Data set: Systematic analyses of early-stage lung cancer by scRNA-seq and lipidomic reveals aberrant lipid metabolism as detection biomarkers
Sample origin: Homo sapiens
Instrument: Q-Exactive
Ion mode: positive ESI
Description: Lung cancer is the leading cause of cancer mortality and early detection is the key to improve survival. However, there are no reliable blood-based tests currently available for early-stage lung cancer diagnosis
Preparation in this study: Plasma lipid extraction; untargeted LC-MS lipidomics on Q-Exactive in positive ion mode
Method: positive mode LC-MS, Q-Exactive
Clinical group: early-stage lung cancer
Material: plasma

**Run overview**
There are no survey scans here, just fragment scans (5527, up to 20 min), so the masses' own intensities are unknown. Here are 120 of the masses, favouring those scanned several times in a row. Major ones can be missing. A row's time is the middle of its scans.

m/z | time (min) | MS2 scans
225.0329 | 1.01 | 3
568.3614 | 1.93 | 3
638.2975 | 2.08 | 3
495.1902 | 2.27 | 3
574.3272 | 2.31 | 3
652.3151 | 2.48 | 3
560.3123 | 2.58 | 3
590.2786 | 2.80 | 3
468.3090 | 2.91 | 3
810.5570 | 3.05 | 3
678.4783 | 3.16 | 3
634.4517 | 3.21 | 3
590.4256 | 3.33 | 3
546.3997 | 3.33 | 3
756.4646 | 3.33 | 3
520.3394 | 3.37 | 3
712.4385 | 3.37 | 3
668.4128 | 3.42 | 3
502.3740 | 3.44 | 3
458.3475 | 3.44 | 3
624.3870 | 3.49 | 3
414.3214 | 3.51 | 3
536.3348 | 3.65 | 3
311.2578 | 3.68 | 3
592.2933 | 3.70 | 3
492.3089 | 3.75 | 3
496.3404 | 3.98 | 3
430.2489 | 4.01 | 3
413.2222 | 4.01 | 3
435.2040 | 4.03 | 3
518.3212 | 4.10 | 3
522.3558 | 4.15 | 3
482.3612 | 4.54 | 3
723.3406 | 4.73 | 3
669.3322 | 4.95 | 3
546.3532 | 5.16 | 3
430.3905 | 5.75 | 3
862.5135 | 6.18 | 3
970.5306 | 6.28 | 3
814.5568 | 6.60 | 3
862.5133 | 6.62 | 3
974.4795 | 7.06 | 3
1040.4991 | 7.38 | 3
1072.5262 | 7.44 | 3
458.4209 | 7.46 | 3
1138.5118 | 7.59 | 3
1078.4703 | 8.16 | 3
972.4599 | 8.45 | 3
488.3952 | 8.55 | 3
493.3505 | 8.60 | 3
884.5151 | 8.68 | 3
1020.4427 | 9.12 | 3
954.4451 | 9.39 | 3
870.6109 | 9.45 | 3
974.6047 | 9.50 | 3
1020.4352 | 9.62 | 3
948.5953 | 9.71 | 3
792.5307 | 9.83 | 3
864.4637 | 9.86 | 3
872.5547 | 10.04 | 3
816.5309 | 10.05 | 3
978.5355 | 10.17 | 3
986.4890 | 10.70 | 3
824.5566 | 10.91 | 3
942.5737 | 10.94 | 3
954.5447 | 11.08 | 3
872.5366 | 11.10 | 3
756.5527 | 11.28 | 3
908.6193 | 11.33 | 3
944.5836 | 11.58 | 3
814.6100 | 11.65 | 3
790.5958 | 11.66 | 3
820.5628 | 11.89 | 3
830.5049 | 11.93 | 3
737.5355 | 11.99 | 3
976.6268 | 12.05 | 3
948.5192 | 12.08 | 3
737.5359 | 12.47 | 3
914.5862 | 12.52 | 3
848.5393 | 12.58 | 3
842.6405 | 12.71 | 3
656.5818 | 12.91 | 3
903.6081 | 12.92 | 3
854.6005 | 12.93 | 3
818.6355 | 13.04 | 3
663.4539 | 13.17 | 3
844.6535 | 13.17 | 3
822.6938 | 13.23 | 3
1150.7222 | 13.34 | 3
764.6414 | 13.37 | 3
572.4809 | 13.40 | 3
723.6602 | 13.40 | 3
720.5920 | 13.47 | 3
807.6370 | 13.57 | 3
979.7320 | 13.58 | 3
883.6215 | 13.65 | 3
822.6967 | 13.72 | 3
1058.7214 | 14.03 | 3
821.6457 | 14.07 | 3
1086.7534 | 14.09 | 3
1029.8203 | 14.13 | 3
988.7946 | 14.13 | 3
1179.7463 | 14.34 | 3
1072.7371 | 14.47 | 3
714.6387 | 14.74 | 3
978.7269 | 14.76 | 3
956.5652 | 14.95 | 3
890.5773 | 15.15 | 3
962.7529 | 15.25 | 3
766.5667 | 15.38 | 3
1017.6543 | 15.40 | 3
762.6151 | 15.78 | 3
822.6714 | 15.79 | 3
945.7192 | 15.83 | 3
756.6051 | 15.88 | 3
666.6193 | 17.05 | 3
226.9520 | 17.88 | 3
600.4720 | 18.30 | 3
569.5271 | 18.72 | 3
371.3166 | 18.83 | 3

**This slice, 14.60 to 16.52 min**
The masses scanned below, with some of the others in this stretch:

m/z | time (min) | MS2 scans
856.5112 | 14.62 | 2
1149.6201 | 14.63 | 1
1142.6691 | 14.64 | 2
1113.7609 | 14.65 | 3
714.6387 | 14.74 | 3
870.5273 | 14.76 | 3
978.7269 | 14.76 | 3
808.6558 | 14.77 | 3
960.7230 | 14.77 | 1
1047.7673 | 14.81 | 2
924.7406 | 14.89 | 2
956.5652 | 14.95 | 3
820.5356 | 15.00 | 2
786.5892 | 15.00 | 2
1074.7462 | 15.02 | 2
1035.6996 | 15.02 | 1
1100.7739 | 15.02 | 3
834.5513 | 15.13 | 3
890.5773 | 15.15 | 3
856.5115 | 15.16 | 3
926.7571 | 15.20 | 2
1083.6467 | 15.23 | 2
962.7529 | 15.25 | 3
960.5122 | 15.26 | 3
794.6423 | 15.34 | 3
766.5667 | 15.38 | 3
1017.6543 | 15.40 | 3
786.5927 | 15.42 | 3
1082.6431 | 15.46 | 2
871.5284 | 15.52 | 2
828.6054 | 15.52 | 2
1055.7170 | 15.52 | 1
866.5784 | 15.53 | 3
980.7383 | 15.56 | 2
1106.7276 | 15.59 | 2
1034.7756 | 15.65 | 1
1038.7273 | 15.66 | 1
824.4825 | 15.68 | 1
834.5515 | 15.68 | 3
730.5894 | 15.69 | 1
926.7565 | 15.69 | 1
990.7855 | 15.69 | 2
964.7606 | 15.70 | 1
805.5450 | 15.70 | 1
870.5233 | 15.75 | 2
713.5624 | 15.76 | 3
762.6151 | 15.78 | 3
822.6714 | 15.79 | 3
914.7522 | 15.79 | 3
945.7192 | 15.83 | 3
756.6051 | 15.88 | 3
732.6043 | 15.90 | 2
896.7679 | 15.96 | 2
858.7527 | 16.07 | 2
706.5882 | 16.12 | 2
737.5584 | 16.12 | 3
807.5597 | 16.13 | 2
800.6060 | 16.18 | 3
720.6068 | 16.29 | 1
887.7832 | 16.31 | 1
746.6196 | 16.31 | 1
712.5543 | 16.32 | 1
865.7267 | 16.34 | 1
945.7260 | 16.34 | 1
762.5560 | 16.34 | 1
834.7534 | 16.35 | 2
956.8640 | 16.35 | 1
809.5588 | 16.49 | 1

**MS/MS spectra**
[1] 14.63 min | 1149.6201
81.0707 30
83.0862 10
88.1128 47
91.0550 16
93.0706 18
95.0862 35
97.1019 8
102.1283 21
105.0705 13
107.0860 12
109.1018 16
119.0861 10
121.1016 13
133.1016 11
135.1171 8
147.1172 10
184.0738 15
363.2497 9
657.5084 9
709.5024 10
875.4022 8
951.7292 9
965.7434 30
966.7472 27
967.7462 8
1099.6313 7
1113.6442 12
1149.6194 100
Neutral losses: HCl to 1113.6442. Low-mass fragments fit 147.1172 C11H15+, 135.1171 C10H15+, 133.1016 C10H13+, 121.1016 C9H13+, 119.0861 C9H11+, 109.1018 C8H13+, 107.0860 C8H11+, 105.0705 C8H9+, 102.1283 C6H16N+, 97.1019 C7H13+, 95.0862 C7H11+, 93.0706 C7H9+, 91.0550 C7H7+, 88.1128 C5H14N+, 83.0862 C6H11+, 81.0707 C6H9+. Often a marker: 91.0550 (benzyl or tropylium); isomers are possible.

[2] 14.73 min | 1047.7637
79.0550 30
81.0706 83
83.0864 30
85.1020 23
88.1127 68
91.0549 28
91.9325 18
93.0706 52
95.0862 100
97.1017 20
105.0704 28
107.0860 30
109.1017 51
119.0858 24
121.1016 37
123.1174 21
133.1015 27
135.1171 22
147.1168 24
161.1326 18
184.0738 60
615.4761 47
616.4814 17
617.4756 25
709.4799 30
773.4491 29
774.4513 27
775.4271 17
Low-mass fragments fit 161.1326 C12H17+, 147.1168 C11H15+, 135.1171 C10H15+, 133.1015 C10H13+, 123.1174 C9H15+, 121.1016 C9H13+, 119.0858 C9H11+, 109.1017 C8H13+, 107.0860 C8H11+, 105.0704 C8H9+, 97.1017 C7H13+, 95.0862 C7H11+, 93.0706 C7H9+, 91.0549 C7H7+, 88.1127 C5H14N+, 85.1020 C6H13+, 83.0864 C6H11+, 81.0706 C6H9+, 79.0550 C6H7+. Often a marker: 91.0549 (benzyl or tropylium); isomers are possible.

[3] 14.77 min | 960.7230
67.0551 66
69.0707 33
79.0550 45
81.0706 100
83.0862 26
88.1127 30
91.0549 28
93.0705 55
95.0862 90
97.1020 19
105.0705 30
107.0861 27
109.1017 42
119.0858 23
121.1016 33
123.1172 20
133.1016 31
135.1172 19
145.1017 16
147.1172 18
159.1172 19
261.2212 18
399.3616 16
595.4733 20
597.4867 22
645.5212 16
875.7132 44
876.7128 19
Low-mass fragments fit 159.1172 C12H15+, 147.1172 C11H15+, 145.1017 C11H13+, 135.1172 C10H15+, 133.1016 C10H13+, 123.1172 C9H15+, 121.1016 C9H13+, 119.0858 C9H11+, 109.1017 C8H13+, 107.0861 C8H11+, 105.0705 C8H9+, 97.1020 C7H13+, 95.0862 C7H11+, 93.0705 C7H9+, 91.0549 C7H7+, 88.1127 C5H14N+, 83.0862 C6H11+, 81.0706 C6H9+, 79.0550 C6H7+, 69.0707 C5H9+, 67.0551 C5H7+. Often a marker: 91.0549 (benzyl or tropylium); isomers are possible.

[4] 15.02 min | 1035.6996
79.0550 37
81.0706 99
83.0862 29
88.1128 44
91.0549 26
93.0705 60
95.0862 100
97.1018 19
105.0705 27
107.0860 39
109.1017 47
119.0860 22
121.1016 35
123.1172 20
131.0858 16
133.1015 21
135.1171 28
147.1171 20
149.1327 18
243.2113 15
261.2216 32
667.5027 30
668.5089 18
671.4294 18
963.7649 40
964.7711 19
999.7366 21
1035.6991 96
Low-mass fragments fit 149.1327 C11H17+, 147.1171 C11H15+, 135.1171 C10H15+, 133.1015 C10H13+, 131.0858 C10H11+, 123.1172 C9H15+, 121.1016 C9H13+, 119.0860 C9H11+, 109.1017 C8H13+, 107.0860 C8H11+, 105.0705 C8H9+, 97.1018 C7H13+, 95.0862 C7H11+, 93.0705 C7H9+, 91.0549 C7H7+, 88.1128 C5H14N+, 83.0862 C6H11+, 81.0706 C6H9+, 79.0550 C6H7+. Often a marker: 91.0549 (benzyl or tropylium); isomers are possible.

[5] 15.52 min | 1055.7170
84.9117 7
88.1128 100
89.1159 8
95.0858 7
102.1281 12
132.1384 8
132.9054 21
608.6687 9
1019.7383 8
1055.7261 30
Low-mass fragments fit 132.1384 C7H18NO+, 102.1281 C6H16N+, 95.0858 C7H11+, 88.1128 C5H14N+.

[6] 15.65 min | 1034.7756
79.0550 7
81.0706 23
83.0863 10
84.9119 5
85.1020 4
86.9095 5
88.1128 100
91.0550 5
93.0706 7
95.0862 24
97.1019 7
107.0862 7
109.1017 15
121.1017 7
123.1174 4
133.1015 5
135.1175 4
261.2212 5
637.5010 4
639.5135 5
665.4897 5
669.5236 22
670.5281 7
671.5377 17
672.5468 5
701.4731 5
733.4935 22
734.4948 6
Low-mass fragments fit 133.1015 C10H13+, 121.1017 C9H13+, 109.1017 C8H13+, 107.0862 C8H11+, 97.1019 C7H13+, 95.0862 C7H11+, 93.0706 C7H9+, 91.0550 C7H7+, 88.1128 C5H14N+, 83.0863 C6H11+, 81.0706 C6H9+, 79.0550 C6H7+.

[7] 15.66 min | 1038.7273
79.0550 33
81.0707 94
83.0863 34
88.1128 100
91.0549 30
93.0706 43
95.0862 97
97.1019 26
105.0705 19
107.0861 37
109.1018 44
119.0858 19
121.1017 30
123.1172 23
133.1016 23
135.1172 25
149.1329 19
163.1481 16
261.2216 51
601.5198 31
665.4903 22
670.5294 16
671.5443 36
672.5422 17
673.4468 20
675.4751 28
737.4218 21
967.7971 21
Low-mass fragments fit 149.1329 C11H17+, 135.1172 C10H15+, 133.1016 C10H13+, 123.1172 C9H15+, 121.1017 C9H13+, 119.0858 C9H11+, 109.1018 C8H13+, 107.0861 C8H11+, 105.0705 C8H9+, 97.1019 C7H13+, 95.0862 C7H11+, 93.0706 C7H9+, 91.0549 C7H7+, 88.1128 C5H14N+, 83.0863 C6H11+, 81.0707 C6H9+, 79.0550 C6H7+. Often a marker: 91.0549 (benzyl or tropylium); isomers are possible.

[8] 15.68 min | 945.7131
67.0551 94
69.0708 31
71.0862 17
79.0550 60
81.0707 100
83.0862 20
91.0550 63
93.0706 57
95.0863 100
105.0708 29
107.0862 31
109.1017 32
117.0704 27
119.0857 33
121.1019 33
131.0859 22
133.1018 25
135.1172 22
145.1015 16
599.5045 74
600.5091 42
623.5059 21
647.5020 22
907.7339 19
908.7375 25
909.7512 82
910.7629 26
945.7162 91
Low-mass fragments fit 145.1015 C11H13+, 135.1172 C10H15+, 133.1018 C10H13+, 131.0859 C10H11+, 121.1019 C9H13+, 119.0857 C9H11+, 117.0704 C9H9+, 109.1017 C8H13+, 107.0862 C8H11+, 105.0708 C8H9+, 95.0863 C7H11+, 93.0706 C7H9+, 91.0550 C7H7+, 83.0862 C6H11+, 81.0707 C6H9+, 79.0550 C6H7+, 71.0862 C5H11+, 69.0708 C5H9+, 67.0551 C5H7+. Often a marker: 91.0550 (benzyl or tropylium); isomers are possible.

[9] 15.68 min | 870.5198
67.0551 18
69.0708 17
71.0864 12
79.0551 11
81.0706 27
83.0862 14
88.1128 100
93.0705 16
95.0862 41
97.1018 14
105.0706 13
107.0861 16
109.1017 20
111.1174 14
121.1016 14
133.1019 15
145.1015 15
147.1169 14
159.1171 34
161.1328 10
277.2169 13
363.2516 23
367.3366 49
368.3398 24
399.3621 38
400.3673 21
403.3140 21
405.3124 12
Low-mass fragments fit 161.1328 C12H17+, 159.1171 C12H15+, 147.1169 C11H15+, 145.1015 C11H13+, 133.1019 C10H13+, 121.1016 C9H13+, 111.1174 C8H15+, 109.1017 C8H13+, 107.0861 C8H11+, 105.0706 C8H9+, 97.1018 C7H13+, 95.0862 C7H11+, 93.0705 C7H9+, 88.1128 C5H14N+, 83.0862 C6H11+, 81.0706 C6H9+, 79.0551 C6H7+, 71.0864 C5H11+, 69.0708 C5H9+, 67.0551 C5H7+.

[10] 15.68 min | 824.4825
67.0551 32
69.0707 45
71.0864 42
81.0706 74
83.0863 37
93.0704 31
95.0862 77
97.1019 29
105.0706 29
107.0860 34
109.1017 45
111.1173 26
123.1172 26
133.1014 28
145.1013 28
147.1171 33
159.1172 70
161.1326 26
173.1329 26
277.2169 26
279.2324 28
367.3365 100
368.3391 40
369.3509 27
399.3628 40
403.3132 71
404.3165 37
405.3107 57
Low-mass fragments fit 173.1329 C13H17+, 161.1326 C12H17+, 159.1172 C12H15+, 147.1171 C11H15+, 145.1013 C11H13+, 133.1014 C10H13+, 123.1172 C9H15+, 111.1173 C8H15+, 109.1017 C8H13+, 107.0860 C8H11+, 105.0706 C8H9+, 97.1019 C7H13+, 95.0862 C7H11+, 93.0704 C7H9+, 83.0863 C6H11+, 81.0706 C6H9+, 71.0864 C5H11+, 69.0707 C5H9+, 67.0551 C5H7+.

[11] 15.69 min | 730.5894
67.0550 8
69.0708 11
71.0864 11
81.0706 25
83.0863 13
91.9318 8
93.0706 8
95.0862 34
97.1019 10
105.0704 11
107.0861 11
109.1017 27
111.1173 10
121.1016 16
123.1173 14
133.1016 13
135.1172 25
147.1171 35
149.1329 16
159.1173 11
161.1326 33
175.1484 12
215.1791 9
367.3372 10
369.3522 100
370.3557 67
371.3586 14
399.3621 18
Low-mass fragments fit 161.1326 C12H17+, 159.1173 C12H15+, 149.1329 C11H17+, 147.1171 C11H15+, 135.1172 C10H15+, 133.1016 C10H13+, 123.1173 C9H15+, 121.1016 C9H13+, 111.1173 C8H15+, 109.1017 C8H13+, 107.0861 C8H11+, 105.0704 C8H9+, 97.1019 C7H13+, 95.0862 C7H11+, 93.0706 C7H9+, 83.0863 C6H11+, 81.0706 C6H9+, 71.0864 C5H11+, 69.0708 C5H9+, 67.0550 C5H7+.

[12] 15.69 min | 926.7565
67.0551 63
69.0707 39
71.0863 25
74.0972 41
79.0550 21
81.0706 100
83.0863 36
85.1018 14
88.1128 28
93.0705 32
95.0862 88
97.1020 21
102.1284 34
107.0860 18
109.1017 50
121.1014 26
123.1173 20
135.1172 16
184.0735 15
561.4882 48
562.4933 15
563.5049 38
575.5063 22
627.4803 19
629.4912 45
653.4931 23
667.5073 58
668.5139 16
Tentative composition C61H100NO5+. Another ion of the same compound would help confirm this.
Peak formulas, by exact mass:
667.5073 = C46H67O3+
653.4931 = C45H65O3+
627.4803 = C43H63O3+
575.5063 = C37H67O4+
563.5049 = C36H67O4+
561.4882 = C36H65O4+
135.1172 = C10H15+
123.1173 = C9H15+
121.1014 = C9H13+
109.1017 = C8H13+
107.0860 = C8H11+
102.1284 = C6H16N+
97.1020 = C7H13+
95.0862 = C7H11+
93.0705 = C7H9+
88.1128 = C5H14N+
85.1018 = C6H13+
83.0863 = C6H11+
81.0706 = C6H9+
79.0550 = C6H7+
74.0972 = C4H12N+
71.0863 = C5H11+
69.0707 = C5H9+
67.0551 = C5H7+

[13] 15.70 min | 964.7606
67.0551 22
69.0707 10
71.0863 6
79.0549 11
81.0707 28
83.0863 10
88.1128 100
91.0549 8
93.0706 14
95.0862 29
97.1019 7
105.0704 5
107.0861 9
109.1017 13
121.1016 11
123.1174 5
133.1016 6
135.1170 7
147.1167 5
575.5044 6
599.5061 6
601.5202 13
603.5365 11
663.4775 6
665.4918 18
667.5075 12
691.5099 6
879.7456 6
Tentative composition C58H103NNaO8+. Another ion of the same compound would help confirm this.
Peak formulas, by exact mass:
667.5075 = C38H69NO8+•
665.4918 = C38H67NO8+•
147.1167 = C11H15+
135.1170 = C10H15+
133.1016 = C10H13+
123.1174 = C9H15+
121.1016 = C9H13+
109.1017 = C8H13+
107.0861 = C8H11+
105.0704 = C8H9+
97.1019 = C7H13+
95.0862 = C7H11+
93.0706 = C7H9+
91.0549 = C7H7+
88.1128 = C5H14N+
83.0863 = C6H11+
81.0707 = C6H9+
79.0549 = C6H7+
71.0863 = C5H11+
69.0707 = C5H9+
67.0551 = C5H7+

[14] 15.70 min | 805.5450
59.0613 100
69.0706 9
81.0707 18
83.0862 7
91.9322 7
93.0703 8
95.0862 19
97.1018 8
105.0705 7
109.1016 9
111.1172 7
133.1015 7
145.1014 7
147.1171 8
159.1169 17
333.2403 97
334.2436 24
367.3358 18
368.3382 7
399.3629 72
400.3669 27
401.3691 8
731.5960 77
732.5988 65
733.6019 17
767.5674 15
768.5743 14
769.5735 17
Neutral losses: HCl to 769.5735. Low-mass fragments fit 159.1169 C12H15+, 147.1171 C11H15+, 145.1014 C11H13+, 133.1015 C10H13+, 111.1172 C8H15+, 109.1016 C8H13+, 105.0705 C8H9+, 97.1018 C7H13+, 95.0862 C7H11+, 93.0703 C7H9+, 83.0862 C6H11+, 81.0707 C6H9+, 69.0706 C5H9+, 59.0613 C2H7N2+.

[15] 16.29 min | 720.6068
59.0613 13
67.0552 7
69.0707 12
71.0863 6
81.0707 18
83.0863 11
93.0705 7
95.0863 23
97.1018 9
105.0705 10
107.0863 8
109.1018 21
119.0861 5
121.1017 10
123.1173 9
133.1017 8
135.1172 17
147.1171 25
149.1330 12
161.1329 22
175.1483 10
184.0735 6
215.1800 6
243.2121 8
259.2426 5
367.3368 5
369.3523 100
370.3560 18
Low-mass fragments fit 161.1329 C12H17+, 149.1330 C11H17+, 147.1171 C11H15+, 135.1172 C10H15+, 133.1017 C10H13+, 123.1173 C9H15+, 121.1017 C9H13+, 109.1018 C8H13+, 107.0863 C8H11+, 105.0705 C8H9+, 97.1018 C7H13+, 95.0863 C7H11+, 93.0705 C7H9+, 83.0863 C6H11+, 81.0707 C6H9+, 71.0863 C5H11+, 69.0707 C5H9+, 67.0552 C5H7+, 59.0613 C2H7N2+.

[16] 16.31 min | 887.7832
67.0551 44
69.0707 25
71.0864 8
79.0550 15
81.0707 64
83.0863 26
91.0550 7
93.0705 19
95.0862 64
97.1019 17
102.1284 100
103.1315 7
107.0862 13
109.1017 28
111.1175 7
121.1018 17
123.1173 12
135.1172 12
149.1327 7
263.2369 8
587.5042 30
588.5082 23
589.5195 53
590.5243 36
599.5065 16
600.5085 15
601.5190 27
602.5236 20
Tentative composition C56H104NO6+. What was isolated is the M+1 isotope of that ion.

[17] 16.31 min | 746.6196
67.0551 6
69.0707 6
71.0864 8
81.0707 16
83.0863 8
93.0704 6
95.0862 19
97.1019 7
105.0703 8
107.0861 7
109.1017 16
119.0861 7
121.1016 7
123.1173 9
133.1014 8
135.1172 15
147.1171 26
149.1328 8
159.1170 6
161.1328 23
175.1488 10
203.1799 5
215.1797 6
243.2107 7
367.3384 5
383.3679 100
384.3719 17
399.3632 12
Low-mass fragments fit 161.1328 C12H17+, 159.1170 C12H15+, 149.1328 C11H17+, 147.1171 C11H15+, 135.1172 C10H15+, 133.1014 C10H13+, 123.1173 C9H15+, 121.1016 C9H13+, 119.0861 C9H11+, 109.1017 C8H13+, 107.0861 C8H11+, 105.0703 C8H9+, 97.1019 C7H13+, 95.0862 C7H11+, 93.0704 C7H9+, 83.0863 C6H11+, 81.0707 C6H9+, 71.0864 C5H11+, 69.0707 C5H9+, 67.0551 C5H7+.

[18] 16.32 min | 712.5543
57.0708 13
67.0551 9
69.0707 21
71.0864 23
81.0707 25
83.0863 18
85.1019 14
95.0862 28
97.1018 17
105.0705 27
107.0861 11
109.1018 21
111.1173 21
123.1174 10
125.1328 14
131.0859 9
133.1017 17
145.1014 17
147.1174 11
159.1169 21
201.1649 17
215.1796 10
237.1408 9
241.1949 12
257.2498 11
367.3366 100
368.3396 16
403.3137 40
Low-mass fragments fit 159.1169 C12H15+, 147.1174 C11H15+, 145.1014 C11H13+, 133.1017 C10H13+, 131.0859 C10H11+, 125.1328 C9H17+, 123.1174 C9H15+, 111.1173 C8H15+, 109.1018 C8H13+, 107.0861 C8H11+, 105.0705 C8H9+, 97.1018 C7H13+, 95.0862 C7H11+, 85.1019 C6H13+, 83.0863 C6H11+, 81.0707 C6H9+, 71.0864 C5H11+, 69.0707 C5H9+, 67.0551 C5H7+, 57.0708 C4H9+.

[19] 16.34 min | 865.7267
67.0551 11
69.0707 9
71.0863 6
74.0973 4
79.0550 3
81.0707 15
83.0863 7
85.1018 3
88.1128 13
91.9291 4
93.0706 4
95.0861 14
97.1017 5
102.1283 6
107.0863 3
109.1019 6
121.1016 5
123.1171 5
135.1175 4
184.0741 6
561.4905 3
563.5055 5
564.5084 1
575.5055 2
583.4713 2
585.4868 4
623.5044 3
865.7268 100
Low-mass fragments fit 135.1175 C10H15+, 123.1171 C9H15+, 121.1016 C9H13+, 109.1019 C8H13+, 107.0863 C8H11+, 102.1283 C6H16N+, 97.1017 C7H13+, 95.0861 C7H11+, 93.0706 C7H9+, 88.1128 C5H14N+, 85.1018 C6H13+, 83.0863 C6H11+, 81.0707 C6H9+, 79.0550 C6H7+, 74.0973 C4H12N+, 71.0863 C5H11+, 69.0707 C5H9+, 67.0551 C5H7+.

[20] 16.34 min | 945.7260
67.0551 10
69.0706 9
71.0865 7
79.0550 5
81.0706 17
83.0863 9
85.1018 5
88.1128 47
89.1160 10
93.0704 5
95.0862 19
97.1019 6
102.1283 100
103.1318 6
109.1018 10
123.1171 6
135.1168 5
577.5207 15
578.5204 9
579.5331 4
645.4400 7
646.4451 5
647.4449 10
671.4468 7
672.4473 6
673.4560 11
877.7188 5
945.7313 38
Tentative composition C59H102KO6+. Another ion of the same compound would help confirm this. Some main peaks are unassigned, so the spectrum may be mixed.

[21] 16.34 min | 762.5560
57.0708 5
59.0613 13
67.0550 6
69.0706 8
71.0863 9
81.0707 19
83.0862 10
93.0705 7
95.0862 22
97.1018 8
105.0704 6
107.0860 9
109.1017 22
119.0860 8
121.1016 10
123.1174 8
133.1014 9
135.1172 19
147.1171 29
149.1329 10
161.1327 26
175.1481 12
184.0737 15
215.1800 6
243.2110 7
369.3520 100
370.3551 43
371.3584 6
Tentative composition C37H80NO14+. This spectrum alone may not be enough to confirm it.
Chance of each structure for C37H76O14 [M+NH4]+:
CCCCCCCCCCCOCCOCCOCCOCCOCCOCCOCCOCCOCCOCCOCCOCCOCCO 25%
something else 75%
Peak formulas, by exact mass:
369.3520 = C27H45+
243.2110 = C18H27+
215.1800 = C16H23+
175.1481 = C13H19+
161.1327 = C12H17+
149.1329 = C11H17+
147.1171 = C11H15+
135.1172 = C10H15+
133.1014 = C10H13+
123.1174 = C9H15+
121.1016 = C9H13+
119.0860 = C9H11+
109.1017 = C8H13+
107.0860 = C8H11+
105.0704 = C8H9+
97.1018 = C7H13+
95.0862 = C7H11+
93.0705 = C7H9+
83.0862 = C6H11+
81.0707 = C6H9+
71.0863 = C5H11+
69.0706 = C5H9+
67.0550 = C5H7+
57.0708 = C4H9+

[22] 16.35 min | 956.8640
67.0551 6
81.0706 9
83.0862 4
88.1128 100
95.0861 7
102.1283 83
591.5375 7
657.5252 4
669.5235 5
Tentative composition C61H114NO6+. A better scan would help confirm this.
Peak formulas, by exact mass:
591.5375 = C38H71O4+
95.0861 = C7H11+
83.0862 = C6H11+
81.0706 = C6H9+
67.0551 = C5H7+

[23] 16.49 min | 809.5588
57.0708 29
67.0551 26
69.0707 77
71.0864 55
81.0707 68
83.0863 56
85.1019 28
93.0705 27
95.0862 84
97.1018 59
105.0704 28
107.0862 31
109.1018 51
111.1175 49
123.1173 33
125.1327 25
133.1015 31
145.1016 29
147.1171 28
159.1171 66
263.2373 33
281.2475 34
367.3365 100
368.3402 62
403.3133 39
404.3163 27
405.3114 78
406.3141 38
Low-mass fragments fit 159.1171 C12H15+, 147.1171 C11H15+, 145.1016 C11H13+, 133.1015 C10H13+, 125.1327 C9H17+, 123.1173 C9H15+, 111.1175 C8H15+, 109.1018 C8H13+, 107.0862 C8H11+, 105.0704 C8H9+, 97.1018 C7H13+, 95.0862 C7H11+, 93.0705 C7H9+, 85.1019 C6H13+, 83.0863 C6H11+, 81.0707 C6H9+, 71.0864 C5H11+, 69.0707 C5H9+, 67.0551 C5H7+, 57.0708 C4H9+.

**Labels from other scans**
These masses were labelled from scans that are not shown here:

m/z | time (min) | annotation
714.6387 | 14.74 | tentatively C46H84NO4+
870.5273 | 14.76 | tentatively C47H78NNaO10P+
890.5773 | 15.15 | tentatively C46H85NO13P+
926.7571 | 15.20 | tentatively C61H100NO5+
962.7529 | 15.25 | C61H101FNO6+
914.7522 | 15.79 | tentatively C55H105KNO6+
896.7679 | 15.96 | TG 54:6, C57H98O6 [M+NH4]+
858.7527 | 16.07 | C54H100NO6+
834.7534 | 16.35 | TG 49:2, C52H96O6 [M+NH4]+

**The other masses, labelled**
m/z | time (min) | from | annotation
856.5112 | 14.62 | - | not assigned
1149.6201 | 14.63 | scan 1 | not assigned
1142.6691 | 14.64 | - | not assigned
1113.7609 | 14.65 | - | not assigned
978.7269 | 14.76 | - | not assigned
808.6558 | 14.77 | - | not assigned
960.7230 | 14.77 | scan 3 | not assigned
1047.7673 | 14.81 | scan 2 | not assigned
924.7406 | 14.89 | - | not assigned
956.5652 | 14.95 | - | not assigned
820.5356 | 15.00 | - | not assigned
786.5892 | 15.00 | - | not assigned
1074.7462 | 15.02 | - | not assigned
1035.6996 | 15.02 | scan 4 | not assigned
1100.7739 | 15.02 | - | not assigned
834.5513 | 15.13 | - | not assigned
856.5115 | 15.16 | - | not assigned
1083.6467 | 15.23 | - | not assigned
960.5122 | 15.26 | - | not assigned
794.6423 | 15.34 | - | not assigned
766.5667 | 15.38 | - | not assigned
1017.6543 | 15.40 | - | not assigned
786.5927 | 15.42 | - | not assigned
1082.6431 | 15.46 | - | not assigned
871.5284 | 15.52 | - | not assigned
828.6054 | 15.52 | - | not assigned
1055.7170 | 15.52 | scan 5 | not assigned
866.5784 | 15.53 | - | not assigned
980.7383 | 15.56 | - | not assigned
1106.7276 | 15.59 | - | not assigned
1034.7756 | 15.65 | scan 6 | not assigned
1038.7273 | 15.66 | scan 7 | not assigned
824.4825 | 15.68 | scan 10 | not assigned
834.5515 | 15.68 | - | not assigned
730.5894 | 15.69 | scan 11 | not assigned
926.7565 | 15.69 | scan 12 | tentatively C61H100NO5+
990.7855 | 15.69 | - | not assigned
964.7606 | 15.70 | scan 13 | tentatively C58H103NNaO8+
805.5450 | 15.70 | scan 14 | not assigned
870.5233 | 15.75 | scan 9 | not assigned
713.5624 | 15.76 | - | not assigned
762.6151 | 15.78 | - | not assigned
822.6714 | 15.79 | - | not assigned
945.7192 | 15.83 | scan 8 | not assigned
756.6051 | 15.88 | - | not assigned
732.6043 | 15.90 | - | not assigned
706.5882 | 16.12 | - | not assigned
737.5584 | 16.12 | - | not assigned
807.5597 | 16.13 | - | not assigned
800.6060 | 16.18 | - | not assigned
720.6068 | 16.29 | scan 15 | not assigned
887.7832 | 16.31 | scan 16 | perhaps an isotope peak of C56H104NO6+
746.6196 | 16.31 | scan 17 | not assigned
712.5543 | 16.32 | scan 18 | not assigned
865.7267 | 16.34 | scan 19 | not assigned
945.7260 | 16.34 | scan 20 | tentatively C59H102KO6+ (the spectrum may be mixed)
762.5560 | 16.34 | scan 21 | tentatively C37H80NO14+
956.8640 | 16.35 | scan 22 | tentatively C61H114NO6+
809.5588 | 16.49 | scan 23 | not assigned